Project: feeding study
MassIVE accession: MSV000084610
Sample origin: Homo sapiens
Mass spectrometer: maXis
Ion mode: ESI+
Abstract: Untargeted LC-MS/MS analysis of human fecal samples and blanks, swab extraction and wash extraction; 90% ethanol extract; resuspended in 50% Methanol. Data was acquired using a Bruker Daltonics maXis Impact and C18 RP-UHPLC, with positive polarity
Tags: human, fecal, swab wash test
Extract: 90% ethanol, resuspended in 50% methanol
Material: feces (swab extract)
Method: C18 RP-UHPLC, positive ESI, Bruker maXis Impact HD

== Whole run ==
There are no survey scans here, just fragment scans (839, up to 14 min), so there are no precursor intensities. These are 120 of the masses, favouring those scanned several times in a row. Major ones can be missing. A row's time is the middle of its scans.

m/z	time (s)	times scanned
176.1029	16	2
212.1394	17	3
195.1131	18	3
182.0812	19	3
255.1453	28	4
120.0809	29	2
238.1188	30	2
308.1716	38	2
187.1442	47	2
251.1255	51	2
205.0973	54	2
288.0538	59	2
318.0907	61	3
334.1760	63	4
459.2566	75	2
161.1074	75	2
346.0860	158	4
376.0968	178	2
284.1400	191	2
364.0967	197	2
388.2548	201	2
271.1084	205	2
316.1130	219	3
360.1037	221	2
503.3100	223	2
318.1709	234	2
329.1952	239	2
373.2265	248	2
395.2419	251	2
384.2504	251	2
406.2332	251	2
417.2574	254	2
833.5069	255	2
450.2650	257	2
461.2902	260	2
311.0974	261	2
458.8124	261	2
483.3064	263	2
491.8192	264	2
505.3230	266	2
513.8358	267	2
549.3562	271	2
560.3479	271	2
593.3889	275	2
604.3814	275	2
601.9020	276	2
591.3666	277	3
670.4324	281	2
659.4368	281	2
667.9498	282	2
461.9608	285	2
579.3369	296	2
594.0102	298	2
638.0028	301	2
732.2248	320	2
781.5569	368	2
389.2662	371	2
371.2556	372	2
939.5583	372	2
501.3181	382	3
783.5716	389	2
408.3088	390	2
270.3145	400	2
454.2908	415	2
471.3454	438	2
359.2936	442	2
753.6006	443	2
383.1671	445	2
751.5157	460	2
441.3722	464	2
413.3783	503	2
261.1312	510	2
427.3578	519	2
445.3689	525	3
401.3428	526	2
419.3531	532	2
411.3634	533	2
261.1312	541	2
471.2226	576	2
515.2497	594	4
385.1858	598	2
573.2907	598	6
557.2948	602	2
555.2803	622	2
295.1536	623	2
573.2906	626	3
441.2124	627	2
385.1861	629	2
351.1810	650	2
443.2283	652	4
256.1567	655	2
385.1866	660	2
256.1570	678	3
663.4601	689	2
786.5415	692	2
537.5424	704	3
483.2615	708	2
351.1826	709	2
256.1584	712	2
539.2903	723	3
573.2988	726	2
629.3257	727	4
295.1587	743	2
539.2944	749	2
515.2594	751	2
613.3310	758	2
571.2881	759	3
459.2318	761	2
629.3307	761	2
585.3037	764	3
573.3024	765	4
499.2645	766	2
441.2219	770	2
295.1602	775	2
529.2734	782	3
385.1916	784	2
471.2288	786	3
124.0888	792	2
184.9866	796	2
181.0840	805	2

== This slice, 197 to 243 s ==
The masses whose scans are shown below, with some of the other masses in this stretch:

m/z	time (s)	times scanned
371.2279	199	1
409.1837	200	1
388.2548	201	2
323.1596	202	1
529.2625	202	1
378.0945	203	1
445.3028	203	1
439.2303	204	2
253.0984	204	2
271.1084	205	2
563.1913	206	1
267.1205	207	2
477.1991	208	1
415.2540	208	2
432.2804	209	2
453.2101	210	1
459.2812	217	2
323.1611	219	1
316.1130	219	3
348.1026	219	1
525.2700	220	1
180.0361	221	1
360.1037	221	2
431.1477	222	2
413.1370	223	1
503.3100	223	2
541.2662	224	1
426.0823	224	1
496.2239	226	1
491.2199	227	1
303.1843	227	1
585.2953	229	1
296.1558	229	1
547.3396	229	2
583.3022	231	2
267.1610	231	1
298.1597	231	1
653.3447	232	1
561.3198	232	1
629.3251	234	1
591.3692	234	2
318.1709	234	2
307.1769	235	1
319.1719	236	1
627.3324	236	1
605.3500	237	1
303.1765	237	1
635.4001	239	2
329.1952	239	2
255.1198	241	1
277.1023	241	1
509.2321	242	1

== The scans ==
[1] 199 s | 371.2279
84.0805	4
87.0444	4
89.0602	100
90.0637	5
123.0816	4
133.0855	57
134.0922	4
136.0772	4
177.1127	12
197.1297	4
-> Fragments: 177.1127 C8H17O4+, 133.0855 C6H13O3+, 89.0602 C4H9O2+. [M+H]+ of C16H34O9, probably Octaethylene glycol, OCCOCCOCCOCCOCCOCCOCCOCCO. (p = 0.88). Likely class: Organooxygen compounds.
Possible structures for C16H34O9 [M+H]+ (probability):
  0.88 Octaethylene glycol, OCCOCCOCCOCCOCCOCCOCCOCCO
  0.12 something else

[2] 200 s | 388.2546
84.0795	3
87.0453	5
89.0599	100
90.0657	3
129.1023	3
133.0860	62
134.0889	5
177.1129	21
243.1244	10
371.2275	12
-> Elutes with scan 1, and the two masses fit one molecule, C16H34O9, as [M+H]+ there and [M+NH4]+ here. Fragment formulas: 371.2275 C16H35O9+, 177.1129 C8H17O4+, 133.0860 C6H13O3+, 89.0599 C4H9O2+, 87.0453 C4H7O2+. [M+NH4]+ of C16H34O9, probably Octaethylene glycol, OCCOCCOCCOCCOCCOCCOCCOCCO. (p = 0.87). Likely class: Organooxygen compounds.
Possible structures for C16H34O9 [M+NH4]+ (probability):
  0.87 Octaethylene glycol, OCCOCCOCCOCCOCCOCCOCCOCCO
  0.13 something else

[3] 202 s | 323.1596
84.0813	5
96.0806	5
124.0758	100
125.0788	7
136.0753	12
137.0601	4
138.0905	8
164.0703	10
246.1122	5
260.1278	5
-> Composition C16H23N2O5+; not identified further. (p = 0.98)

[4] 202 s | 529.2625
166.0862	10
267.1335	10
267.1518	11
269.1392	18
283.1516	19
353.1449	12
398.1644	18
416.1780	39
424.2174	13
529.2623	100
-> No annotation.

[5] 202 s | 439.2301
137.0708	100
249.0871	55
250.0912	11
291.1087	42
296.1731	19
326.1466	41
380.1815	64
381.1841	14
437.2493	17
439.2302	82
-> Ranked ion formulas (unconfirmed): C24H31N4O4+ 0.11.

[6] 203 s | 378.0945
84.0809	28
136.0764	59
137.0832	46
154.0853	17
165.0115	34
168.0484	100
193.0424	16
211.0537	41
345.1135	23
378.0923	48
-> Ranked ion formulas (unconfirmed): C17H20N3O3S2+ 0.42. Fragments with one fitting formula: 84.0809 C5H10N+.

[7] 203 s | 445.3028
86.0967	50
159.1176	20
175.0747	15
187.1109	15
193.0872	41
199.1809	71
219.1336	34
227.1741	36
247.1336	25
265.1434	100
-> Fragments: 199.1809 C11H23N2O+, 86.0967 C5H12N+. C21H41N4O6+; most likely C21H40N4O6 as [M+H]+. No structure assigned. (p = 0.93)

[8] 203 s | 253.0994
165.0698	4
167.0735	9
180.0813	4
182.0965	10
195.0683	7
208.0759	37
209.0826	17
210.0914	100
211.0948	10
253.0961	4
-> Neutral losses: CHNO (isocyanic acid) to 210.0914, CH3NO (formamide (or NH3 + CO)) to 208.0759. C15H12N2O2, seen as [M+H]+. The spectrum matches 2-Hydroxycarbamazepine, NC(=O)N1c2ccccc2C=Cc2cc(O)ccc21 (MSI level 2). Could also be 3-Hydroxycarbamazepine (NC(=O)N1c2ccccc2C=Cc2ccc(O)cc21). Compound class: Organoheterocyclic compounds > Benzazepines.

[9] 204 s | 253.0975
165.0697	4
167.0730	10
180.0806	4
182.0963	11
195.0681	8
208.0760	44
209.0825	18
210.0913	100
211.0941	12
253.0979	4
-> Assigned product ions: 210.0913 C14H12NO+, 208.0760 C14H10NO+, 182.0963 C13H12N+, 180.0806 C13H10N+, 165.0697 C13H9+. Level 2: 2-Hydroxycarbamazepine | C15H12N2O2 | [M+H]+ | NC(=O)N1c2ccccc2C=Cc2cc(O)ccc21 Could also be 3-Hydroxycarbamazepine (NC(=O)N1c2ccccc2C=Cc2ccc(O)cc21).

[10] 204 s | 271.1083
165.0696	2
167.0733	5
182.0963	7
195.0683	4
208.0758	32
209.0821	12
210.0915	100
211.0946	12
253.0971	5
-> C15H15N2O3+; most likely C15H14N2O3 as [M+H]+. No structure assigned. (p = 0.99). Likely class: Benzazepines.
Possible structures for C15H14N2O3 [M+H]+ (probability):
  0.11 10,11-Dihydro-10,11-dihydroxycarbamazepine, NC(=O)N1c2ccccc2C(O)C(O)c2ccccc21
  0.89 something else

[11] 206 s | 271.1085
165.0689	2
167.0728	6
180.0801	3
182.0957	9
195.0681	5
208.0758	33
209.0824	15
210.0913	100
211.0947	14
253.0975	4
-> Fragment formulas: 253.0975 C15H13N2O2+, 210.0913 C14H12NO+, 208.0758 C14H10NO+, 182.0957 C13H12N+. C15H15N2O3+; most likely C15H14N2O3 as [M+H]+. No structure assigned. (p = 0.99). Likely class: Benzazepines.
Possible structures for C15H14N2O3 [M+H]+ (probability):
  0.11 10,11-Dihydro-10,11-dihydroxycarbamazepine, NC(=O)N1c2ccccc2C(O)C(O)c2ccccc21
  0.89 something else

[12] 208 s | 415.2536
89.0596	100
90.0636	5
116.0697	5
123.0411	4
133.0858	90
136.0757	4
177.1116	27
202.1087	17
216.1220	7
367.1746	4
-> [M+H]+ of C18H38O10, probably Nonaethylene glycol, OCCOCCOCCOCCOCCOCCOCCOCCOCCO. (p = 0.74). Likely class: Organooxygen compounds.
Possible structures for C18H38O10 [M+H]+ (probability):
  0.74 Nonaethylene glycol, OCCOCCOCCOCCOCCOCCOCCOCCOCCO
  0.26 something else

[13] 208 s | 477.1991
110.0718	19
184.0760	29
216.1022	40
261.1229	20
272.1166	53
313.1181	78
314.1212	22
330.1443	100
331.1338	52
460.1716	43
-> Ranked ion formulas (unconfirmed): C22H29N4O8+ 0.37. Mass differences fit NH3 to 460.1716.

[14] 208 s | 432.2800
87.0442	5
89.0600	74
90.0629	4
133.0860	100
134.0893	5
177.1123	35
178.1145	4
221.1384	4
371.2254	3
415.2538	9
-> Comes out with scan 12, and the two masses fit one molecule, C18H38O10, as [M+H]+ there and [M+NH4]+ here. [M+NH4]+ of C18H38O10, probably Nonaethylene glycol, OCCOCCOCCOCCOCCOCCOCCOCCOCCO. (p = 0.87). Likely class: Organooxygen compounds.
Possible structures for C18H38O10 [M+NH4]+ (probability):
  0.87 Nonaethylene glycol, OCCOCCOCCOCCOCCOCCOCCOCCOCCO
  0.13 something else

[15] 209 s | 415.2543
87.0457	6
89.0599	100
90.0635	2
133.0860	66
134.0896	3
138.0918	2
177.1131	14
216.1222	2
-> Formula C18H38O10, ion [M+H]+. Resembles Nonaethylene glycol (OCCOCCOCCOCCOCCOCCOCCOCCOCCO) but not peak for peak; possibly an isomer. (Organooxygen compounds)

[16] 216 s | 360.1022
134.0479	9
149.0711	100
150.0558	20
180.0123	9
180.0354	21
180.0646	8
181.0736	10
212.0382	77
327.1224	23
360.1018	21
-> Assigned product ions: 212.0382 C9H10NO3S+, 150.0558 C8H8NO2+, 149.0711 C8H9N2O+. [M+H]+, C17H17N3O4S, COc1ccc2[nH]c(SCc3ncc(C(=O)O)c(OC)c3C)nc2c1, Omeprazole sulfide 5-carboxylic acid [level 2]

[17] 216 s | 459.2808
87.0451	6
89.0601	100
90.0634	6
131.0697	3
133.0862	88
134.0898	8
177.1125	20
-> Fragments: 177.1125 C8H17O4+, 133.0862 C6H13O3+, 89.0601 C4H9O2+. C20H42O11, [M+H]+: decaethylene glycol or an isomer (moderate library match). OCCOCCOCCOCCOCCOCCOCCOCCOCCOCCO

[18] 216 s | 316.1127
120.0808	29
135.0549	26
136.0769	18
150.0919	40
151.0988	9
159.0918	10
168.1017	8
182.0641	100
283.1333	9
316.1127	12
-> [M+H]+ of C16H17N3O2S, probably 5-O-Desmethyl Omeprazole Sulfide, COc1c(C)cnc(CSc2nc3ccc(O)cc3[nH]2)c1C. (p = 0.73).
Possible structures for C16H17N3O2S [M+H]+ (probability):
  0.73 5-O-Desmethyl Omeprazole Sulfide, COc1c(C)cnc(CSc2nc3ccc(O)cc3[nH]2)c1C
  0.27 something else

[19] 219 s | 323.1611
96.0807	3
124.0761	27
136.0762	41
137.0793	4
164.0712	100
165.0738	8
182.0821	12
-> Assigned ions: 164.0712 C9H10NO2+, 136.0762 C8H10NO+. Ion formula probably C16H23N2O5+. (p = 0.51)

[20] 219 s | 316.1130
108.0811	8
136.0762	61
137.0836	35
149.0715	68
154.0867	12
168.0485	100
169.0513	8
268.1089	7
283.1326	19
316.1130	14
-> Ion formula probably C16H18N3O2S+. (p = 0.66).
Possible structures for C16H17N3O2S [M+H]+ (probability):
  0.15 Omeprazole 4-desmethylthioether, COc1ccc2nc(SCc3[nH]cc(C)c(=O)c3C)[nH]c2c1
  0.85 something else

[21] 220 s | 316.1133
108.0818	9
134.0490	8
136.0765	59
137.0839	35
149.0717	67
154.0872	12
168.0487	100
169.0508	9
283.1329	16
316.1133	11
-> Ion formula probably C16H18N3O2S+. (p = 0.66).
Possible structures for C16H17N3O2S [M+H]+ (probability):
  0.15 Omeprazole 4-desmethylthioether, COc1ccc2nc(SCc3[nH]cc(C)c(=O)c3C)[nH]c2c1
  0.85 something else

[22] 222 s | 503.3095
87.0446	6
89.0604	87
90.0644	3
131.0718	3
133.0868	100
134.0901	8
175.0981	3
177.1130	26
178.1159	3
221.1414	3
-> [M+H]+, C22H46O12, OCCOCCOCCOCCOCCOCCOCCOCCOCCOCCOCCO, undecaethylene glycol [level 2]. Compound class: Organic oxygen compounds > Organooxygen compounds.

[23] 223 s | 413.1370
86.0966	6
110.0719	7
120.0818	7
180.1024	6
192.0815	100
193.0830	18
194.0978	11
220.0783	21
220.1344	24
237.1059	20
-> Fragment formulas: 194.0978 C14H12N+, 192.0815 C14H10N+, 120.0818 C8H10N+. Tentatively carbamazepine N-glucuronide, O=C(O)C1OC(NC(=O)N2c3ccccc3C=Cc3ccccc32)C(O)C(O)C1O (C21H20N2O7, [M+H]+). (p = 0.54).
Possible structures for C21H20N2O7 [M+H]+ (probability):
  0.54 carbamazepine N-glucuronide, O=C(O)C1OC(NC(=O)N2c3ccccc3C=Cc3ccccc32)C(O)C(O)C1O
  0.46 something else

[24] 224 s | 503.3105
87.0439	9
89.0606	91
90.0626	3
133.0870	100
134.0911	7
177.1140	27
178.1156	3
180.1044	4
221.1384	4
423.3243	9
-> Fragment formulas: 221.1384 C10H21O5+, 133.0870 C6H13O3+, 89.0606 C4H9O2+, 87.0439 C4H7O2+. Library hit: undecaethylene glycol; C22H46O12; [M+H]+; OCCOCCOCCOCCOCCOCCOCCOCCOCCOCCOCCO.

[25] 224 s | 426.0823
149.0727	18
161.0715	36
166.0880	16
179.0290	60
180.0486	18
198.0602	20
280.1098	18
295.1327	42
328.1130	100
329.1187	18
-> C17H20N3O6S2+; most likely C17H19N3O6S2 as [M+H]+. No structure assigned. (p = 0.80) Likely class: Benzimidazoles. This scan alone may not settle the call.

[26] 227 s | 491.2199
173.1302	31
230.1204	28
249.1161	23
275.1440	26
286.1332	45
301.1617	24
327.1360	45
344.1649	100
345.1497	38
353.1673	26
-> Ranked ion formulas (unconfirmed): C25H35N2O6S+ 0.30; C28H31N2O6+ 0.14; C28H32ClN4O2+ 0.09.

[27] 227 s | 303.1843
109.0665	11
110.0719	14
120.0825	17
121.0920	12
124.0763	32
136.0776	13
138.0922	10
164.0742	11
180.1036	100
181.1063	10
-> Fragments with one fitting formula: 109.0665 C7H9O+.

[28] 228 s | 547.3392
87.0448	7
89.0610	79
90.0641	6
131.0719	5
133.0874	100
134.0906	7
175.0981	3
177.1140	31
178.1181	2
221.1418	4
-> [M+H]+ of C24H50O13, probably dodecaethylene glycol, OCCOCCOCCOCCOCCOCCOCCOCCOCCOCCOCCOCCO. (p = 0.83). Likely class: Organooxygen compounds.
Possible structures for C24H50O13 [M+H]+ (probability):
  0.83 dodecaethylene glycol, OCCOCCOCCOCCOCCOCCOCCOCCOCCOCCOCCOCCO
  0.17 something else

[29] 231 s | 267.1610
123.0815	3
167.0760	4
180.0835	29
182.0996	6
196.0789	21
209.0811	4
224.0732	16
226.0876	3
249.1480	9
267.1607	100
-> Ion formula probably C15H23O4+. This scan alone may not settle the call.

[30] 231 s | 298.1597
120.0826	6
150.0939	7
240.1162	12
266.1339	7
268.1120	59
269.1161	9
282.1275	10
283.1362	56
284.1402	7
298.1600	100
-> Ranked ion formulas (unconfirmed): C14H24N3O2S+ 0.09. Mass differences fit CH4O to 266.1339.

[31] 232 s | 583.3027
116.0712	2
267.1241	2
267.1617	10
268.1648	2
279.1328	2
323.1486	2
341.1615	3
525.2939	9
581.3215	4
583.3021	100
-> Fragments with one fitting formula: 116.0712 C5H10NO2+.

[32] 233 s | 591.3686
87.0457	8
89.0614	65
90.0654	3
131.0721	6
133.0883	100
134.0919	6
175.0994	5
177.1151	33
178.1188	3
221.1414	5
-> Fragments with one fitting formula: 89.0614 C4H9O2+, 87.0457 C4H7O2+.

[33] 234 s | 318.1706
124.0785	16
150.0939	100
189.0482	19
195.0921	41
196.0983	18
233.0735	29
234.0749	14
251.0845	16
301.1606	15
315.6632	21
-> Ion formula probably C16H25NNaO4+. This ion alone may not settle the call. Much of the strong signal is not assigned to this ion.

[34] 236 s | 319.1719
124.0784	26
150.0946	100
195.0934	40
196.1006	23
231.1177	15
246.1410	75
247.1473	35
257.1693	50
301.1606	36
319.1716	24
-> Mass differences fit H2O to 301.1606.

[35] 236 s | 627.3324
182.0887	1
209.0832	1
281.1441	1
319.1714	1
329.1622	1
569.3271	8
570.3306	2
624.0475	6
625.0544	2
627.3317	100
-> No confident match or formula.

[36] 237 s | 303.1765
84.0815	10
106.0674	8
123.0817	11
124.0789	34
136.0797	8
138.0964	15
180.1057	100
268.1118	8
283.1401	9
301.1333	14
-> Fragments with one fitting formula: 84.0815 C5H10N+.

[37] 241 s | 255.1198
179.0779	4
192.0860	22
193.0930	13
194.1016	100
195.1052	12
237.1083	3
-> Unassigned.

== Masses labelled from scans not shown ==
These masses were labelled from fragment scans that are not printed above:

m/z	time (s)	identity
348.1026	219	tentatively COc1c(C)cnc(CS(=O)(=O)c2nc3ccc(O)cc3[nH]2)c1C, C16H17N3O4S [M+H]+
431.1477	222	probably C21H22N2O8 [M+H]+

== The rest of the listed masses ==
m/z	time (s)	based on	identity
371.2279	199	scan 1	likely Octaethylene glycol, C16H34O9 [M+H]+, usually a lab contaminant
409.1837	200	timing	probably [M+K]+ of the molecule that gives 371.2279 (likely Octaethylene glycol), usually a lab contaminant
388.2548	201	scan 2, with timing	probably [M+NH4]+ of the molecule that gives 371.2279 (likely Octaethylene glycol), usually a lab contaminant
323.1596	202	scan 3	C16H23N2O5+
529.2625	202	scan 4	no label
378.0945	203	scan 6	no label
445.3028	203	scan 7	probably C21H40N4O6 [M+H]+
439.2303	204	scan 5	no label
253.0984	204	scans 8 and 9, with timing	putatively 2-Hydroxycarbamazepine or an isomer, C15H12N2O2 [M+H]+, though it may just be [M+H-H2O]+ of the molecule that gives 271.1084 (C15H14N2O3)
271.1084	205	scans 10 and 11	probably C15H14N2O3 [M+H]+
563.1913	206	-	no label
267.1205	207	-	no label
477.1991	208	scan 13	no label
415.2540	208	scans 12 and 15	likely Nonaethylene glycol, C18H38O10 [M+H]+, usually a lab contaminant
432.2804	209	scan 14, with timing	probably [M+NH4]+ of the molecule that gives 415.2540 (likely Nonaethylene glycol), usually a lab contaminant
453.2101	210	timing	probably [M+K]+ of the molecule that gives 415.2540 (likely Nonaethylene glycol), usually a lab contaminant
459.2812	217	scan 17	tentatively decaethylene glycol or an isomer, C20H42O11 [M+H]+, usually a lab contaminant
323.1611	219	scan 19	tentatively C16H23N2O5+
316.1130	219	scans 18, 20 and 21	likely 5-O-Desmethyl Omeprazole Sulfide, C16H17N3O2S [M+H]+
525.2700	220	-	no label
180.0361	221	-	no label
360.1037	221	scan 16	putatively Omeprazole sulfide 5-carboxylic acid, C17H17N3O4S [M+H]+
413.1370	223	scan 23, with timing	tentatively carbamazepine N-glucuronide, C21H20N2O7 [M+H]+, though it may just be [M+H-H2O]+ of the molecule that gives 431.1477 (C21H22N2O8)
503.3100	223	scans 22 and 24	putatively undecaethylene glycol, C22H46O12 [M+H]+, usually a lab contaminant
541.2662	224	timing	probably [M+K]+ of the molecule that gives 503.3100 (putatively undecaethylene glycol), usually a lab contaminant
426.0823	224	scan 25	probably C17H19N3O6S2 [M+H]+
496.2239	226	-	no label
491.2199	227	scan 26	no label
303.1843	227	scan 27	no label
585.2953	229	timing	probably [M+K]+ of the molecule that gives 547.3396 (likely dodecaethylene glycol), usually a lab contaminant
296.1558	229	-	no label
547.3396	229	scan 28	likely dodecaethylene glycol, C24H50O13 [M+H]+, usually a lab contaminant
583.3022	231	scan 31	no label
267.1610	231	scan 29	tentatively C15H23O4+
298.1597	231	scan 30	no label
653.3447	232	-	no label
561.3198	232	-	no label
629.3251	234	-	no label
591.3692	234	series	probably a PEG-type polymer or detergent, one of a series 44.026 Da apart in neutral mass
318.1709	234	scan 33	tentatively C16H25NNaO4+ (the spectrum may be mixed)
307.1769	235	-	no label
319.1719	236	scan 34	no label
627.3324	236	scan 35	no label
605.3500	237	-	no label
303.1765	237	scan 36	no label
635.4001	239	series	probably a PEG-type polymer or detergent, one of a series 44.026 Da apart in neutral mass
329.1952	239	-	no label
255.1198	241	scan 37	no label
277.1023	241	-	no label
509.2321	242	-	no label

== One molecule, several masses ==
- At 199 s, 3 masses probably come from one molecule, likely Octaethylene glycol (C16H34O9), usually a lab contaminant: 371.2279 [M+H]+, 388.2548 [M+NH4]+ and 409.1837 [M+K]+.
- At 208 s, 3 masses probably come from one molecule, likely Nonaethylene glycol (C18H38O10), usually a lab contaminant: 415.2540 [M+H]+, 432.2804 [M+NH4]+ and 453.2101 [M+K]+.
- At 223 s, 2 masses probably come from one molecule, putatively undecaethylene glycol (C22H46O12), usually a lab contaminant: 503.3100 [M+H]+ and 541.2662 [M+K]+.
- At 229 s, 2 masses probably come from one molecule, likely dodecaethylene glycol (C24H50O13), usually a lab contaminant: 547.3396 [M+H]+ and 585.2953 [M+K]+.